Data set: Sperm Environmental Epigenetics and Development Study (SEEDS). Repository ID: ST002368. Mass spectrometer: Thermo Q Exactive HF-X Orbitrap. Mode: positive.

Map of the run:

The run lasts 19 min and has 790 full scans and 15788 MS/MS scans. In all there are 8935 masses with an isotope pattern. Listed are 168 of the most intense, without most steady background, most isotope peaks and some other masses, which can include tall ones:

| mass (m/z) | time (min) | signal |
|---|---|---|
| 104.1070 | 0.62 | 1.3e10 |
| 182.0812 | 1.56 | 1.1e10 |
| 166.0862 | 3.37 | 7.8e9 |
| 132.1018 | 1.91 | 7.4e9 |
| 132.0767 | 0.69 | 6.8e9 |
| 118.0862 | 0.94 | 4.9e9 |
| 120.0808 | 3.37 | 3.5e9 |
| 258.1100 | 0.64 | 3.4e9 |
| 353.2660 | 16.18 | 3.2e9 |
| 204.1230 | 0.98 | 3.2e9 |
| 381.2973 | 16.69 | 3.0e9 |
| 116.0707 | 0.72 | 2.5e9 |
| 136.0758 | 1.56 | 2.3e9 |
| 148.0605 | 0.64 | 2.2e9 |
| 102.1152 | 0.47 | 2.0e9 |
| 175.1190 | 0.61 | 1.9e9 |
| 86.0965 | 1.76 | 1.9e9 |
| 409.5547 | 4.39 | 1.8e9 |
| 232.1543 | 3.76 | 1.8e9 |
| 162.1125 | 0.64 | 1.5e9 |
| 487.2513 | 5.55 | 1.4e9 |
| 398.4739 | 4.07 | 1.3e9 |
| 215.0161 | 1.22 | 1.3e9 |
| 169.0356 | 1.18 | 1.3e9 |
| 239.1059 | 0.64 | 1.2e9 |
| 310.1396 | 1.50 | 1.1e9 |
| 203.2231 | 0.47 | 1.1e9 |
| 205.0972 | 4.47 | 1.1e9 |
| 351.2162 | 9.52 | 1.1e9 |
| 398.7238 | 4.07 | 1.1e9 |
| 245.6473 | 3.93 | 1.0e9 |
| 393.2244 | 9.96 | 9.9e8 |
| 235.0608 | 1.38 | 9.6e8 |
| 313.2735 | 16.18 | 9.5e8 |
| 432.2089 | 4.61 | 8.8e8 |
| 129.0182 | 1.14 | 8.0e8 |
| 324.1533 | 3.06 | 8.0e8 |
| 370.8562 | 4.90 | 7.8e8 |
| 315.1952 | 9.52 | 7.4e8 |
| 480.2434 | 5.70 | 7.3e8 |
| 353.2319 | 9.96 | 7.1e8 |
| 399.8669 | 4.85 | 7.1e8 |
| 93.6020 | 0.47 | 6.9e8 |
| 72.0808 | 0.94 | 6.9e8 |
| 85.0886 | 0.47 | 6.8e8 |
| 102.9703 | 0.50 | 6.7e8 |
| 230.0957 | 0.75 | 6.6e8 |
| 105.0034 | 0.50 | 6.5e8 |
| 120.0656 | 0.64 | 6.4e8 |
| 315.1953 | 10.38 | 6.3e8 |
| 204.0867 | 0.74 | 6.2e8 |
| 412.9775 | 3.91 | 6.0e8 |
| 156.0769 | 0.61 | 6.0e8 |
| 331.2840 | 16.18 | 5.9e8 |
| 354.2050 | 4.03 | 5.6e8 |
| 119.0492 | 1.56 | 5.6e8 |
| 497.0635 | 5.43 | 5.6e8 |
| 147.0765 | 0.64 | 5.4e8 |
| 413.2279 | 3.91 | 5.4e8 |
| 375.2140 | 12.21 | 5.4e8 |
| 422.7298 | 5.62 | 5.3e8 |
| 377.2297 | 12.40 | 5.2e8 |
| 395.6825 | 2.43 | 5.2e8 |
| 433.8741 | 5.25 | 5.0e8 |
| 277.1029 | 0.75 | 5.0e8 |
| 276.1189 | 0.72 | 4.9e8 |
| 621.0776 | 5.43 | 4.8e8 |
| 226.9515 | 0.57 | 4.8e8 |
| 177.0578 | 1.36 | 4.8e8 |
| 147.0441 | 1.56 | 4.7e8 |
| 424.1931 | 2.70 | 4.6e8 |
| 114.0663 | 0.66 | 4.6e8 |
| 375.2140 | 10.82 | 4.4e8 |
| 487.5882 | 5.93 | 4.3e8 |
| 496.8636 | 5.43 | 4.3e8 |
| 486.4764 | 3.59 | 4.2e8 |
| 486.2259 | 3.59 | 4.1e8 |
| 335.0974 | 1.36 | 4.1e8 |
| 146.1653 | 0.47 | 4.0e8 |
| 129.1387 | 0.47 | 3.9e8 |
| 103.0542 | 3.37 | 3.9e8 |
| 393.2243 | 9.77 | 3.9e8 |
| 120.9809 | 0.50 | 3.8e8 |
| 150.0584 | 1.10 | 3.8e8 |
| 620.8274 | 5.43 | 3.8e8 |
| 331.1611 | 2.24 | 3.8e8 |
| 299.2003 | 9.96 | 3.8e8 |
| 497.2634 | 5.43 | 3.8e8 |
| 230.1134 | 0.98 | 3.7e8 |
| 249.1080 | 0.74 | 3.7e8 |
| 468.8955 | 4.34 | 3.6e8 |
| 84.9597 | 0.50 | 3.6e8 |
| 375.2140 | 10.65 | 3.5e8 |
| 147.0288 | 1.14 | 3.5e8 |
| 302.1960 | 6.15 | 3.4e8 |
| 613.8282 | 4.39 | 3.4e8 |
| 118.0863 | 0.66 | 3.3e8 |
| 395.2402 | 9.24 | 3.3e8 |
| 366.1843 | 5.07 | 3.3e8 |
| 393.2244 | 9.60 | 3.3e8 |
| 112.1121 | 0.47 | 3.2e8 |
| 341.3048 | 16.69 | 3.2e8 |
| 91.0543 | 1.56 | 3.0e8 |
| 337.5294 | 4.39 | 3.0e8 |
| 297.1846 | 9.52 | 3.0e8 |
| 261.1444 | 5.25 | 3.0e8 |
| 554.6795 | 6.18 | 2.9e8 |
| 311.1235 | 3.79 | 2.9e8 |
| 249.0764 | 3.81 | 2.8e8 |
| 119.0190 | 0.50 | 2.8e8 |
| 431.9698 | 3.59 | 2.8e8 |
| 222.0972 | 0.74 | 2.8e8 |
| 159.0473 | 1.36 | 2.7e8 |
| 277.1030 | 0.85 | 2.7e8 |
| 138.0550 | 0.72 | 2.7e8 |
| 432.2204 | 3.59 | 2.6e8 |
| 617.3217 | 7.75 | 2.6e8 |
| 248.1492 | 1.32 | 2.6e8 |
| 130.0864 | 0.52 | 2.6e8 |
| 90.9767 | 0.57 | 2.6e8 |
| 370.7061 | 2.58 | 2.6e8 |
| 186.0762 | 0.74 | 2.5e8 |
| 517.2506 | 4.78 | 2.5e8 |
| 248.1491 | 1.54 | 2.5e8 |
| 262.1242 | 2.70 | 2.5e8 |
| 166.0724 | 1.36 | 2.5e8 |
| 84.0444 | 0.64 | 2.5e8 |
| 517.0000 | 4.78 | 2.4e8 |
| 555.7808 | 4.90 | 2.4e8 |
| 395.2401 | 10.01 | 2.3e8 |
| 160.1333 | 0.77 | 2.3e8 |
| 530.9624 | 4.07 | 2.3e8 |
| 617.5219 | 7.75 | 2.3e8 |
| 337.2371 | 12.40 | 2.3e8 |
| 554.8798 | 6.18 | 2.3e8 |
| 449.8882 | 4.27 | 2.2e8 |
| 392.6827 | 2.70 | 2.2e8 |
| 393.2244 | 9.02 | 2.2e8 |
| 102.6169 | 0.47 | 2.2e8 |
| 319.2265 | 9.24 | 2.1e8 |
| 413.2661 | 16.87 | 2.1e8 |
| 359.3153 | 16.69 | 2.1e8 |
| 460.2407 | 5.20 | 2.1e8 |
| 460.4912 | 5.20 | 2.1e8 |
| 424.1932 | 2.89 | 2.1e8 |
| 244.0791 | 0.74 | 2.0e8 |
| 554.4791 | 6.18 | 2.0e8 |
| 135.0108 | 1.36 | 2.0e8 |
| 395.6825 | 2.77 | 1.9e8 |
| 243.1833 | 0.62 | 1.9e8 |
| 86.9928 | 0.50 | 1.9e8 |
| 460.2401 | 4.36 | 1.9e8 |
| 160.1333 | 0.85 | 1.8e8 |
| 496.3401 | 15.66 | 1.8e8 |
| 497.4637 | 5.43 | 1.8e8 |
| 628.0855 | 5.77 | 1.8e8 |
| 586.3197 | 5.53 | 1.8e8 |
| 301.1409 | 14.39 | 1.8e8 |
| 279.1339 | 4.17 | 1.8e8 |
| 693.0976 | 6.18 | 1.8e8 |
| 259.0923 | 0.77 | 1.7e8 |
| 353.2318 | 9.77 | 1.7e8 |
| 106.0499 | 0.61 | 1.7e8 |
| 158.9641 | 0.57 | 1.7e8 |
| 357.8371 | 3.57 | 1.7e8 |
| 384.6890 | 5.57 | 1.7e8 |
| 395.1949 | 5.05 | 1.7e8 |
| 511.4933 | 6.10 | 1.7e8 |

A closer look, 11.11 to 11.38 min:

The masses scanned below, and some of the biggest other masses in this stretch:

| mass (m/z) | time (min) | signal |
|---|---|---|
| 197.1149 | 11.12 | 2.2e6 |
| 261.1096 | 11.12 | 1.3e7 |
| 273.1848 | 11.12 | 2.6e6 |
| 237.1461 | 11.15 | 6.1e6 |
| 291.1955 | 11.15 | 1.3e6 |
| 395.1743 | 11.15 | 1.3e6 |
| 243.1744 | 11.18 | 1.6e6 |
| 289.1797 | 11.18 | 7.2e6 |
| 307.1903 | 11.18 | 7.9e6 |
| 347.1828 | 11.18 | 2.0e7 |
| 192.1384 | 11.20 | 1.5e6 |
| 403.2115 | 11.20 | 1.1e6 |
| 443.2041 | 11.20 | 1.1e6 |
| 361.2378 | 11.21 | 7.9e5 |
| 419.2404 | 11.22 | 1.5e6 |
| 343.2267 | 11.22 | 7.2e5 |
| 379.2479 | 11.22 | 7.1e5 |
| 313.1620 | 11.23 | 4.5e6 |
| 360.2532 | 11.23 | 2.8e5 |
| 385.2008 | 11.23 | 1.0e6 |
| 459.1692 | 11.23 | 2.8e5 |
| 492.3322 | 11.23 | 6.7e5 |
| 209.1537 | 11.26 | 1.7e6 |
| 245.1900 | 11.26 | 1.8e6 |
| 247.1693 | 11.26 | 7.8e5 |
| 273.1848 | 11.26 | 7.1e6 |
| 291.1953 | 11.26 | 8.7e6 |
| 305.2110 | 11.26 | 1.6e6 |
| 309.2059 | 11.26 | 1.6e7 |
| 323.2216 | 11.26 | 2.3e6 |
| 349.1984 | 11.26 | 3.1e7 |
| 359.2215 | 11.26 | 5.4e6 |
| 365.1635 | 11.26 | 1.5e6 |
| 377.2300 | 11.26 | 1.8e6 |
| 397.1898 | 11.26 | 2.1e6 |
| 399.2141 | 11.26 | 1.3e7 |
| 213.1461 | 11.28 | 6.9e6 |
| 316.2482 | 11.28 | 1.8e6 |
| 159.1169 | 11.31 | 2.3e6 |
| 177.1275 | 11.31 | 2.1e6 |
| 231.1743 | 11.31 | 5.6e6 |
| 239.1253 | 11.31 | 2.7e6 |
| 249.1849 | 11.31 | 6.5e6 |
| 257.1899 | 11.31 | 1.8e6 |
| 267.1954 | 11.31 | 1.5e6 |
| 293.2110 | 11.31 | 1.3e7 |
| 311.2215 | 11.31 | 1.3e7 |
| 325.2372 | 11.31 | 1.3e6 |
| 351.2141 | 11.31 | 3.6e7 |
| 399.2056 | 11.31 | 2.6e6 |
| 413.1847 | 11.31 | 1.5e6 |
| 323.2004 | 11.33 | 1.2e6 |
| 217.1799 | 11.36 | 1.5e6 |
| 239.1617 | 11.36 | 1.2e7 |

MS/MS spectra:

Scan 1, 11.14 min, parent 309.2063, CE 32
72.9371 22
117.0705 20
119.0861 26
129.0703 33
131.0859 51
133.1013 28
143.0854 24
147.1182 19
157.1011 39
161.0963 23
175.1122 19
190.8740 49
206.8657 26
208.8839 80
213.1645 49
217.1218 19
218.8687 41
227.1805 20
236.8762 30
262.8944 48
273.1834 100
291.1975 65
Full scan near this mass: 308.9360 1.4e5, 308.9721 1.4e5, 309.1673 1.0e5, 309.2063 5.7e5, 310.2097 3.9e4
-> By mass alone: 133.1013 C10H13+, 131.0859 C10H11+, 119.0861 C9H11+, 117.0705 C9H9+. No formula scored well. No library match.

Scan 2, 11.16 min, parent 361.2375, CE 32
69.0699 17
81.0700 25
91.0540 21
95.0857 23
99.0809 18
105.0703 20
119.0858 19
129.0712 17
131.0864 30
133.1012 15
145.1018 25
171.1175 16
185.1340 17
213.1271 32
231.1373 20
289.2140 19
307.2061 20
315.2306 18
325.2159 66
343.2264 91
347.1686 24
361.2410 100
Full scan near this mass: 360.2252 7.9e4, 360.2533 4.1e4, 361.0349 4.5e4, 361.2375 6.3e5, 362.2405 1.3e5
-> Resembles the [M+H-H2O]+ spectrum of Prostaglandin A1 (CCCCCC(O)C=CC1C=CC(=O)C1CCCCCCC(=O)O, m/z 319.2268); the precursor differs by +C2H2O. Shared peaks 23, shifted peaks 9. That gives C22H33O4+. The formula is firmer than the structure.
Peak assignments: m/z 69.0699 C5H9+; m/z 81.0700 C6H9+; m/z 91.0540 C7H7+; m/z 95.0857 C7H11+; m/z 99.0809 C6H11O+; m/z 105.0703 C8H9+; m/z 119.0858 C9H11+; m/z 131.0864 C10H11+; m/z 133.1012 C10H13+; m/z 145.1018 C11H13+; m/z 171.1175 C13H15+ loss of C9H18O4; m/z 213.1271 C15H17O+ loss of C7H16O3; m/z 231.1373 C15H19O2+ loss of C7H14O2; m/z 325.2159 C22H29O2+ loss of 2 H2O; m/z 343.2264 C22H31O3+ loss of H2O; m/z 361.2410 precursor

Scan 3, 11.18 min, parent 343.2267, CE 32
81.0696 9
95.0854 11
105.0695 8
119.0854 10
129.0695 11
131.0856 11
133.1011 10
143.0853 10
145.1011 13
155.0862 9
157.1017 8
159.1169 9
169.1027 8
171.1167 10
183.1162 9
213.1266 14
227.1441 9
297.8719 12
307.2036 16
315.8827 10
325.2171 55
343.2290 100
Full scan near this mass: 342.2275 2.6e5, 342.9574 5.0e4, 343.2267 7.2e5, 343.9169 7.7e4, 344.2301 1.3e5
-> The ion is C22H31O3+. Estimated probability 1.00.
Peak assignments: m/z 81.0696 C6H9+; m/z 95.0854 C7H11+; m/z 105.0695 C8H9+; m/z 119.0854 C9H11+; m/z 129.0695 C10H9+; m/z 131.0856 C10H11+; m/z 133.1011 C10H13+; m/z 143.0853 C11H11+; m/z 145.1011 C11H13+ loss of C11H18O3; m/z 155.0862 C12H11+ loss of C10H20O3; m/z 157.1017 C12H13+ loss of C10H18O3; m/z 159.1169 C12H15+ loss of C10H16O3; m/z 171.1167 C13H15+ loss of C9H16O3; m/z 183.1162 C14H15+ loss of C8H16O3; m/z 213.1266 C15H17O+ loss of C7H14O2; m/z 227.1441 C16H19O+ loss of C6H12O2; m/z 325.2171 C22H29O2+ loss of H2O; m/z 343.2290 precursor

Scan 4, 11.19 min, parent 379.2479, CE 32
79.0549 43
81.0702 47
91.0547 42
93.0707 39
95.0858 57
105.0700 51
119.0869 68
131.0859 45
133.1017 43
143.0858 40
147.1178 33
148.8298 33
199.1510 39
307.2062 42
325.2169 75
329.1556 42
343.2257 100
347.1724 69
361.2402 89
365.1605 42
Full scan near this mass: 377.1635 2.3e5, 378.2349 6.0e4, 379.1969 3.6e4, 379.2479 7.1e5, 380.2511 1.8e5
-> The ion is C22H35O5+. Estimated probability 0.98.
Peak assignments: m/z 79.0549 C6H7+; m/z 81.0702 C6H9+; m/z 91.0547 C7H7+; m/z 93.0707 C7H9+; m/z 95.0858 C7H11+; m/z 105.0700 C8H9+; m/z 131.0859 C10H11+; m/z 133.1017 C10H13+; m/z 143.0858 C11H11+; m/z 147.1178 C11H15+; m/z 307.2062 C22H27O+; m/z 325.2169 C22H29O2+ loss of 3 H2O

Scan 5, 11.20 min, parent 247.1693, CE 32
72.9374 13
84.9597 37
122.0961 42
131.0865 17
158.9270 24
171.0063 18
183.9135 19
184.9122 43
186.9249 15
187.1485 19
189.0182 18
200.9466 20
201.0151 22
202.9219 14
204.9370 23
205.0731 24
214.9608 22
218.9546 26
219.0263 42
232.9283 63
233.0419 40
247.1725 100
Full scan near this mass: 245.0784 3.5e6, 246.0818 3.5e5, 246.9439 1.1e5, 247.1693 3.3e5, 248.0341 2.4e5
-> Losses from the precursor: C2H4O2 to 187.1485. No formula scored well. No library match. The spectrum may be mixed.

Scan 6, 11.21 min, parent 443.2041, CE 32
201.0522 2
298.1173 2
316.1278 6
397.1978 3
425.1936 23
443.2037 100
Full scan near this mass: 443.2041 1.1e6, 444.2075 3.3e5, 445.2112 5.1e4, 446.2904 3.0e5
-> Tentative composition C23H32NaO7+. Estimated probability 0.76.
Ranked candidates for C23H32O7 [M+Na]+: O=C(O)C1(CCCCCc2cc(O)c(CCCCC3(C(=O)O)CC3)c(O)c2O)CC1 (0.10); O=C(O)C1(CCCCCc2c(O)cc(CCCCC3(C(=O)O)CC3)c(O)c2O)CC1 (0.10); O=C(O)C1(CCCCCc2c(O)c(O)cc(CCCCC3(C(=O)O)CC3)c2O)CC1 (0.09); O=C(O)C1(CCCCCc2c(O)c(O)cc(O)c2CCCCC2(C(=O)O)CC2)CC1 (0.09); O=C(O)C1(CCCCCc2c(CCCCC3(C(=O)O)CC3)cc(O)c(O)c2O)CC1 (0.08); other (0.54)
Peak assignments: m/z 201.0522 C10H10NaO3+; m/z 316.1278 C16H21NaO5+•; m/z 397.1978 C22H30NaO5+ loss of CH2O2; m/z 425.1936 C23H30NaO6+ loss of H2O; m/z 443.2037 precursor

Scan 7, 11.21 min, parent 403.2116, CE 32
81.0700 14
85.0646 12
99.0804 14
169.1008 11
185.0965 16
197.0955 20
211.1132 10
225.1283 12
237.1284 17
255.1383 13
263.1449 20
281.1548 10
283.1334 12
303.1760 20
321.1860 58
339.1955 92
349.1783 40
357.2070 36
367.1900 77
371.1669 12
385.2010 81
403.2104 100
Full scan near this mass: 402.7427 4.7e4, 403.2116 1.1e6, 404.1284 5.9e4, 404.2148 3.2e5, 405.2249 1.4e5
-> The ion is C23H31O6+. Estimated probability 0.99.
Peak assignments: m/z 81.0700 C6H9+; m/z 85.0646 C5H9O+; m/z 99.0804 C6H11O+; m/z 169.1008 C13H13+; m/z 185.0965 C13H13O+; m/z 197.0955 C14H13O+; m/z 225.1283 C16H17O+ loss of C7H14O5; m/z 237.1284 C17H17O+ loss of C6H14O5; m/z 255.1383 C17H19O2+ loss of C6H12O4; m/z 281.1548 C19H21O2+ loss of C4H10O4; m/z 283.1334 C18H19O3+ loss of C5H12O3; m/z 321.1860 C22H25O2+; m/z 339.1955 C22H27O3+ loss of CH2O2 + H2O; m/z 357.2070 C22H29O4+ loss of CH2O2; m/z 367.1900 C23H27O4+ loss of 2 H2O; m/z 385.2010 C23H29O5+ loss of H2O; m/z 403.2104 precursor

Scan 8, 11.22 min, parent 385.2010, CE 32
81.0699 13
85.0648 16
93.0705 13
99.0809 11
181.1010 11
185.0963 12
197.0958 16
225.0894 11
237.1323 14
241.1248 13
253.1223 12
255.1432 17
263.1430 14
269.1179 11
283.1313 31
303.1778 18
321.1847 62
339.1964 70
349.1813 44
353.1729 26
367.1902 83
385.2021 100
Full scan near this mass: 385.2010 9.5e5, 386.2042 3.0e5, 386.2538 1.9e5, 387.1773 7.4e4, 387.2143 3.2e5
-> The ion is C23H29O5+. Estimated probability 0.99.
Peak assignments: m/z 81.0699 C6H9+; m/z 85.0648 C5H9O+; m/z 93.0705 C7H9+; m/z 99.0809 C6H11O+; m/z 181.1010 C14H13+; m/z 185.0963 C13H13O+; m/z 197.0958 C14H13O+ loss of C9H16O4; m/z 253.1223 C17H17O2+ loss of C6H12O3; m/z 263.1430 C19H19O+ loss of C4H10O4; m/z 269.1179 C17H17O3+ loss of C6H12O2; m/z 321.1847 C22H25O2+ loss of CH2O2 + H2O; m/z 339.1964 C22H27O3+ loss of CH2O2; m/z 349.1813 C23H25O3+ loss of 2 H2O; m/z 367.1902 C23H27O4+ loss of H2O; m/z 385.2021 precursor

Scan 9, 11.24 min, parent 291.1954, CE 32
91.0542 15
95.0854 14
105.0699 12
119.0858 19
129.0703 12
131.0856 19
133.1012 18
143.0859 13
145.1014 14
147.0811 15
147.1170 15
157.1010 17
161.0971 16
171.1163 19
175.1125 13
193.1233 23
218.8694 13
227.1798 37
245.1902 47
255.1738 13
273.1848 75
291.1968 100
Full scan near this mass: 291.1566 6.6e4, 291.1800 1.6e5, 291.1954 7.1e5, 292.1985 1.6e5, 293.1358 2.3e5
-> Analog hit: parthenolide | C=C1C(=O)OC2C1CCC(C)=CCCC1(C)OC21 | [M+H]+ | delta +42.0470 | +C3H6. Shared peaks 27, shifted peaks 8. So [M+H]+ of C18H26O3. The formula is firmer than the structure.
Peak assignments: m/z 91.0542 C7H7+; m/z 95.0854 C7H11+ loss of C11H16O3; m/z 105.0699 C8H9+ loss of C10H18O3; m/z 119.0858 C9H11+ loss of C9H16O3; m/z 129.0703 C10H9+ loss of C8H18O3; m/z 131.0856 C10H11+ loss of C8H16O3; m/z 133.1012 C10H13+ loss of C8H14O3; m/z 143.0859 C11H11+ loss of C7H16O3; m/z 145.1014 C11H13+ loss of C7H14O3; m/z 147.0811 C10H11O+ loss of C8H16O2; m/z 147.1170 C11H15+ loss of C7H12O3; m/z 157.1010 C12H13+ loss of C6H14O3; m/z 161.0971 C11H13O+ loss of C7H14O2; m/z 171.1163 C13H15+ loss of C5H12O3; m/z 175.1125 C12H15O+ loss of C6H12O2; m/z 193.1233 C12H17O2+ loss of C6H10O; m/z 227.1798 C17H23+ loss of CH2O2 + H2O; m/z 245.1902 C17H25O+ loss of CH2O2; m/z 255.1738 C18H23O+ loss of 2 H2O; m/z 273.1848 C18H25O2+ loss of H2O; m/z 291.1968 precursor

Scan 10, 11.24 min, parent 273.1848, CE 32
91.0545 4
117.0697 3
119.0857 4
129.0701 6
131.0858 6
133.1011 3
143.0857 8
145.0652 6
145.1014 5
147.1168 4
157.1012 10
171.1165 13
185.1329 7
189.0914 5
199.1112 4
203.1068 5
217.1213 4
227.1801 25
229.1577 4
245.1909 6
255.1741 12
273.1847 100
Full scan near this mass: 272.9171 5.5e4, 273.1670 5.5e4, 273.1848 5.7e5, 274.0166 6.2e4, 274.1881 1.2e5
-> The ion is C18H25O2+. Estimated probability 1.00.
Peak assignments: m/z 91.0545 C7H7+ loss of C11H18O2; m/z 117.0697 C9H9+ loss of C9H16O2; m/z 119.0857 C9H11+ loss of C9H14O2; m/z 129.0701 C10H9+ loss of C8H16O2; m/z 131.0858 C10H11+ loss of C8H14O2; m/z 133.1011 C10H13+ loss of C8H12O2; m/z 143.0857 C11H11+ loss of C7H14O2; m/z 145.0652 C10H9O+ loss of C8H16O; m/z 145.1014 C11H13+ loss of C7H12O2; m/z 147.1168 C11H15+ loss of C7H10O2; m/z 157.1012 C12H13+ loss of C6H12O2; m/z 171.1165 C13H15+ loss of C5H10O2; m/z 185.1329 C14H17+ loss of C4H8O2; m/z 189.0914 C12H13O2+ loss of C6H12; m/z 199.1112 C14H15O+ loss of C4H10O; m/z 203.1068 C13H15O2+ loss of C5H10; m/z 227.1801 C17H23+ loss of CH2O2; m/z 245.1909 C17H25O+ loss of CO; m/z 255.1741 C18H23O+ loss of H2O; m/z 273.1847 precursor

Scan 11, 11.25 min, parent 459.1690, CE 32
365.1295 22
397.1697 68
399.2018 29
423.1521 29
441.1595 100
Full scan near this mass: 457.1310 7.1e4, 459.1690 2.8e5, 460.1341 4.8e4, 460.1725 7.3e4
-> Losses from the precursor: H2O to 441.1595. Candidate ion formulas, none certain: C22H27N4O5S+ 0.09. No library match.

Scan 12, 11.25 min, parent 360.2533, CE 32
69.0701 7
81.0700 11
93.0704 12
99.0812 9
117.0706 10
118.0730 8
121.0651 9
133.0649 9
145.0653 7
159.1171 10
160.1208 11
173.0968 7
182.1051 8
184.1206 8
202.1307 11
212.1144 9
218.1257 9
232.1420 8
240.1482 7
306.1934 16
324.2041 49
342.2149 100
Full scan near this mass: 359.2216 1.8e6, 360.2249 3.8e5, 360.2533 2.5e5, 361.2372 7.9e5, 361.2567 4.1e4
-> Tentative composition C22H34NO3+. This scan alone may not settle the call. Some main peaks are unassigned, so the spectrum may be mixed. The spectrum may be mixed.

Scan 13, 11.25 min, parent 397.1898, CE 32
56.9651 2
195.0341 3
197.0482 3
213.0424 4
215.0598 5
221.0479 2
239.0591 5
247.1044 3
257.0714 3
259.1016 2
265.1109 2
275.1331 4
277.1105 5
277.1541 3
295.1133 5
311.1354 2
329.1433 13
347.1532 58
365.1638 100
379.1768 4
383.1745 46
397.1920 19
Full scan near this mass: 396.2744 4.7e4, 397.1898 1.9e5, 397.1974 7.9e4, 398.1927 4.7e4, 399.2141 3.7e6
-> Losses from the precursor: CH4O to 365.1638. No formula scored well. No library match.

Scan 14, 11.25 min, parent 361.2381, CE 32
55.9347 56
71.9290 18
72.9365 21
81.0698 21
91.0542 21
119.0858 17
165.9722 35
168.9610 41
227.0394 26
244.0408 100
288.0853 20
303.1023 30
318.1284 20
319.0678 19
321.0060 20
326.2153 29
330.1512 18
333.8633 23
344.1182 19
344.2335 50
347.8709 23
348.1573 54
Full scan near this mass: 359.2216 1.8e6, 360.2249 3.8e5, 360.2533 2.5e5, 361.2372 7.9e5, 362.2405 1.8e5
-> The ion is C22H33O4+. This scan alone may not settle the call. Some main peaks are unassigned, so the spectrum may be mixed.

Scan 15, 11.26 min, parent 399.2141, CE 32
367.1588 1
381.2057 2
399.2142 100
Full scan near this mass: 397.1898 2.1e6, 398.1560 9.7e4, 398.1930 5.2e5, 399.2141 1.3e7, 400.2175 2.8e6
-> Tentative composition C22H32NaO5+. Possibly formed in the source.

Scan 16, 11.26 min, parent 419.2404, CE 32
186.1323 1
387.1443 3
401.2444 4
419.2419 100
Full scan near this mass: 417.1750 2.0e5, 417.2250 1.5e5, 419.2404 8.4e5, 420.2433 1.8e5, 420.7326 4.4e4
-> Tentative composition C22H36NaO6+. This scan alone may not settle the call.

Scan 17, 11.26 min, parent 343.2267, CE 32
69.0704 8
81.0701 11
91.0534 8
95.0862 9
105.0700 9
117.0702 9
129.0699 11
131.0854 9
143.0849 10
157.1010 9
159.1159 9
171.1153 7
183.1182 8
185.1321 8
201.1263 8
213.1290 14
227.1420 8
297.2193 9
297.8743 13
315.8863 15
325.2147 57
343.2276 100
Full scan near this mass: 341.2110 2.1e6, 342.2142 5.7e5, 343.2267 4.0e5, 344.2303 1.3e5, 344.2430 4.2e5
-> The ion is C22H31O3+.

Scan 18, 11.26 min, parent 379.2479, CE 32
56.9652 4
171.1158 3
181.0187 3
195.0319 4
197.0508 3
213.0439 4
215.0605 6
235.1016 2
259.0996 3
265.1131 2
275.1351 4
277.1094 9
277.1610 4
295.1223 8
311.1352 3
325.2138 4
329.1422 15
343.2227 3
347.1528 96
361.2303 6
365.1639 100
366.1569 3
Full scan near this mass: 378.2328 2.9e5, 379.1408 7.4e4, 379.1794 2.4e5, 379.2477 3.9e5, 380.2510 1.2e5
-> The ion is C22H35O5+. This scan alone may not settle the call. Some main peaks are unassigned, so the spectrum may be mixed.

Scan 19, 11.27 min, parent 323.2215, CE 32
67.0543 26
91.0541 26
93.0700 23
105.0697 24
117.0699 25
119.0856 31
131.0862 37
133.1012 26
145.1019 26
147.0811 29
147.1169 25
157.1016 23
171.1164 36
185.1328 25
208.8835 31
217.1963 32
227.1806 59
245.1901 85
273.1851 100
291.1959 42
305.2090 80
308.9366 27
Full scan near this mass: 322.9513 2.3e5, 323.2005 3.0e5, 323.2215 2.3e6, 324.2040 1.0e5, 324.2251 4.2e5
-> The ion is C19H31O4+. Estimated probability 1.00.
Peak assignments: m/z 67.0543 C5H7+; m/z 91.0541 C7H7+; m/z 93.0700 C7H9+; m/z 105.0697 C8H9+; m/z 117.0699 C9H9+; m/z 119.0856 C9H11+; m/z 131.0862 C10H11+ loss of C9H20O4; m/z 133.1012 C10H13+ loss of C9H18O4; m/z 145.1019 C11H13+ loss of C8H18O4; m/z 147.0811 C10H11O+ loss of C9H20O3; m/z 147.1169 C11H15+ loss of C8H16O4; m/z 157.1016 C12H13+; m/z 171.1164 C13H15+; m/z 227.1806 C17H23+; m/z 245.1901 C17H25O+ loss of C2H6O3; m/z 273.1851 C18H25O2+; m/z 291.1959 C18H27O3+ loss of CH4O

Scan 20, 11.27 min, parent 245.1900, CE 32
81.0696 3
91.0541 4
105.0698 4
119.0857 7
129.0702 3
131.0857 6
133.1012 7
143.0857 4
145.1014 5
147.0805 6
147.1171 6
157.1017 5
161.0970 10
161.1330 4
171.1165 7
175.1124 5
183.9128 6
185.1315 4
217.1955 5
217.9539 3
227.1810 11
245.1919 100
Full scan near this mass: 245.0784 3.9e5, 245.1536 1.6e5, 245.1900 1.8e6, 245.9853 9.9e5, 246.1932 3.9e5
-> Appears at about the same time as scan 19, whose fragments include this mass, so it may be a piece broken off in the ion source. Going by this scan only: Losses from the precursor: CO to 217.1955. By mass alone: 171.1165 C13H15+, 161.1330 C12H17+, 157.1017 C12H13+, 147.1171 C11H15+, 145.1014 C11H13+, 143.0857 C11H11+, 133.1012 C10H13+, 131.0857 C10H11+, 129.0702 C10H9+, 119.0857 C9H11+, 105.0698 C8H9+, 91.0541 C7H7+, 81.0696 C6H9+. Possible markers: 91.0541 (benzyl or tropylium). No formula scored well. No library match.

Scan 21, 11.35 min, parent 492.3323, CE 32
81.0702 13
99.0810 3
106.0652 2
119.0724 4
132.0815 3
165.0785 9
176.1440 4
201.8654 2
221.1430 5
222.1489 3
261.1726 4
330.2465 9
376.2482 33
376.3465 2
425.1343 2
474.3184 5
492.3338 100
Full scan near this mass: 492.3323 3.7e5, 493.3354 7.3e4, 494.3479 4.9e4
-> By mass alone: 106.0652 C7H8N+, 99.0810 C6H11O+, 81.0702 C6H9+. No formula scored well. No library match.

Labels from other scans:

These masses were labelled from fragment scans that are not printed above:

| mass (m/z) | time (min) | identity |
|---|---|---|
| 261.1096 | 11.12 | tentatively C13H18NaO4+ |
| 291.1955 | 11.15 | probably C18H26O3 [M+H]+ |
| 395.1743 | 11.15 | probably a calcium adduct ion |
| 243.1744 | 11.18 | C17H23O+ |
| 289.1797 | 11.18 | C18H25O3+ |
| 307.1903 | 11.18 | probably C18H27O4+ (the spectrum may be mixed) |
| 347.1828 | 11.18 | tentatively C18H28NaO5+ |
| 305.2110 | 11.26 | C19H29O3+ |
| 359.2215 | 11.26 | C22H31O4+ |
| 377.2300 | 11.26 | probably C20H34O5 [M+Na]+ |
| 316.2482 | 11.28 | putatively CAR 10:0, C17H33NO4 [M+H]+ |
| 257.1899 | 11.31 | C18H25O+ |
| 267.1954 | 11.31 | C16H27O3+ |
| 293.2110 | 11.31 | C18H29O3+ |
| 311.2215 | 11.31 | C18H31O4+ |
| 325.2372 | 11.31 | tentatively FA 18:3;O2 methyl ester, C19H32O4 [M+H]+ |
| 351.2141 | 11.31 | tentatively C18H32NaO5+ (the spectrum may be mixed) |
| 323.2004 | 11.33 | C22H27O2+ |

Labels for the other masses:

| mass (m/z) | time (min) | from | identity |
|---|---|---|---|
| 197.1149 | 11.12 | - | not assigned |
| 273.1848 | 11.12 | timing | probably [M+H-H2O]+ of the molecule that gives 291.1955 (C18H26O3) |
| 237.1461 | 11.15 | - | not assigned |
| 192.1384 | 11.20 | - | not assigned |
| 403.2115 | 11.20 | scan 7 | C23H31O6+ |
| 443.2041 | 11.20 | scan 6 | tentatively C23H32NaO7+ |
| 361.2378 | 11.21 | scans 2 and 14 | C22H33O4+ |
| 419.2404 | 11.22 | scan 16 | tentatively C22H36NaO6+ |
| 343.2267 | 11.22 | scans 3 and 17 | C22H31O3+ |
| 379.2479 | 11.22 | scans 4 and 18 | C22H35O5+ |
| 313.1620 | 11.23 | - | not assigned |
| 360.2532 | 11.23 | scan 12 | tentatively C22H34NO3+ (the spectrum may be mixed) |
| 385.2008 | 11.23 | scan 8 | C23H29O5+ |
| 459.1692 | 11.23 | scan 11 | not assigned |
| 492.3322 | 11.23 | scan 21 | not assigned |
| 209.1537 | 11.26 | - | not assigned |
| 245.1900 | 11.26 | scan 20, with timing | probably an in-source fragment of the molecule that gives 323.2216 (C19H31O4+) |
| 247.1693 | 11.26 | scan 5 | not assigned |
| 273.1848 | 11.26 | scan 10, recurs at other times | C18H25O2+ (perhaps background, or a peak's tail) |
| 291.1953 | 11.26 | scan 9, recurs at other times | probably C18H26O3 [M+H]+ (perhaps background, or a peak's tail) |
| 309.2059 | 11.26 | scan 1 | not assigned |
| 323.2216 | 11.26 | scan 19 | C19H31O4+ |
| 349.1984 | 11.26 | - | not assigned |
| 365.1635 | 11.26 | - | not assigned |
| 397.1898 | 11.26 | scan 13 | not assigned |
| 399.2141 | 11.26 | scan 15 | tentatively C22H32NaO5+ |
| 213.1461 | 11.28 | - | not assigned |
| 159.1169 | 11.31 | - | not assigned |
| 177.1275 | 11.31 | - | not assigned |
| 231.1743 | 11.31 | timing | probably [M+H-2H2O]+ of the molecule that gives 267.1954 (C16H26O3) |
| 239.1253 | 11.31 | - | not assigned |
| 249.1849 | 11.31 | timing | probably [M+H-H2O]+ of the molecule that gives 267.1954 (C16H26O3) |
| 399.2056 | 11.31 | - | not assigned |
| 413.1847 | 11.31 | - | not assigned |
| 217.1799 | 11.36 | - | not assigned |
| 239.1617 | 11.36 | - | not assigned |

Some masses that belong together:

- At 11.15 min, 2 masses probably come from one molecule, C18H26O3: 291.1955 [M+H]+ and 273.1848 [M+H-H2O]+.
- At 11.31 min, 3 masses probably come from one molecule, C16H26O3: 267.1954 [M+H]+, 249.1849 [M+H-H2O]+ and 231.1743 [M+H-2H2O]+.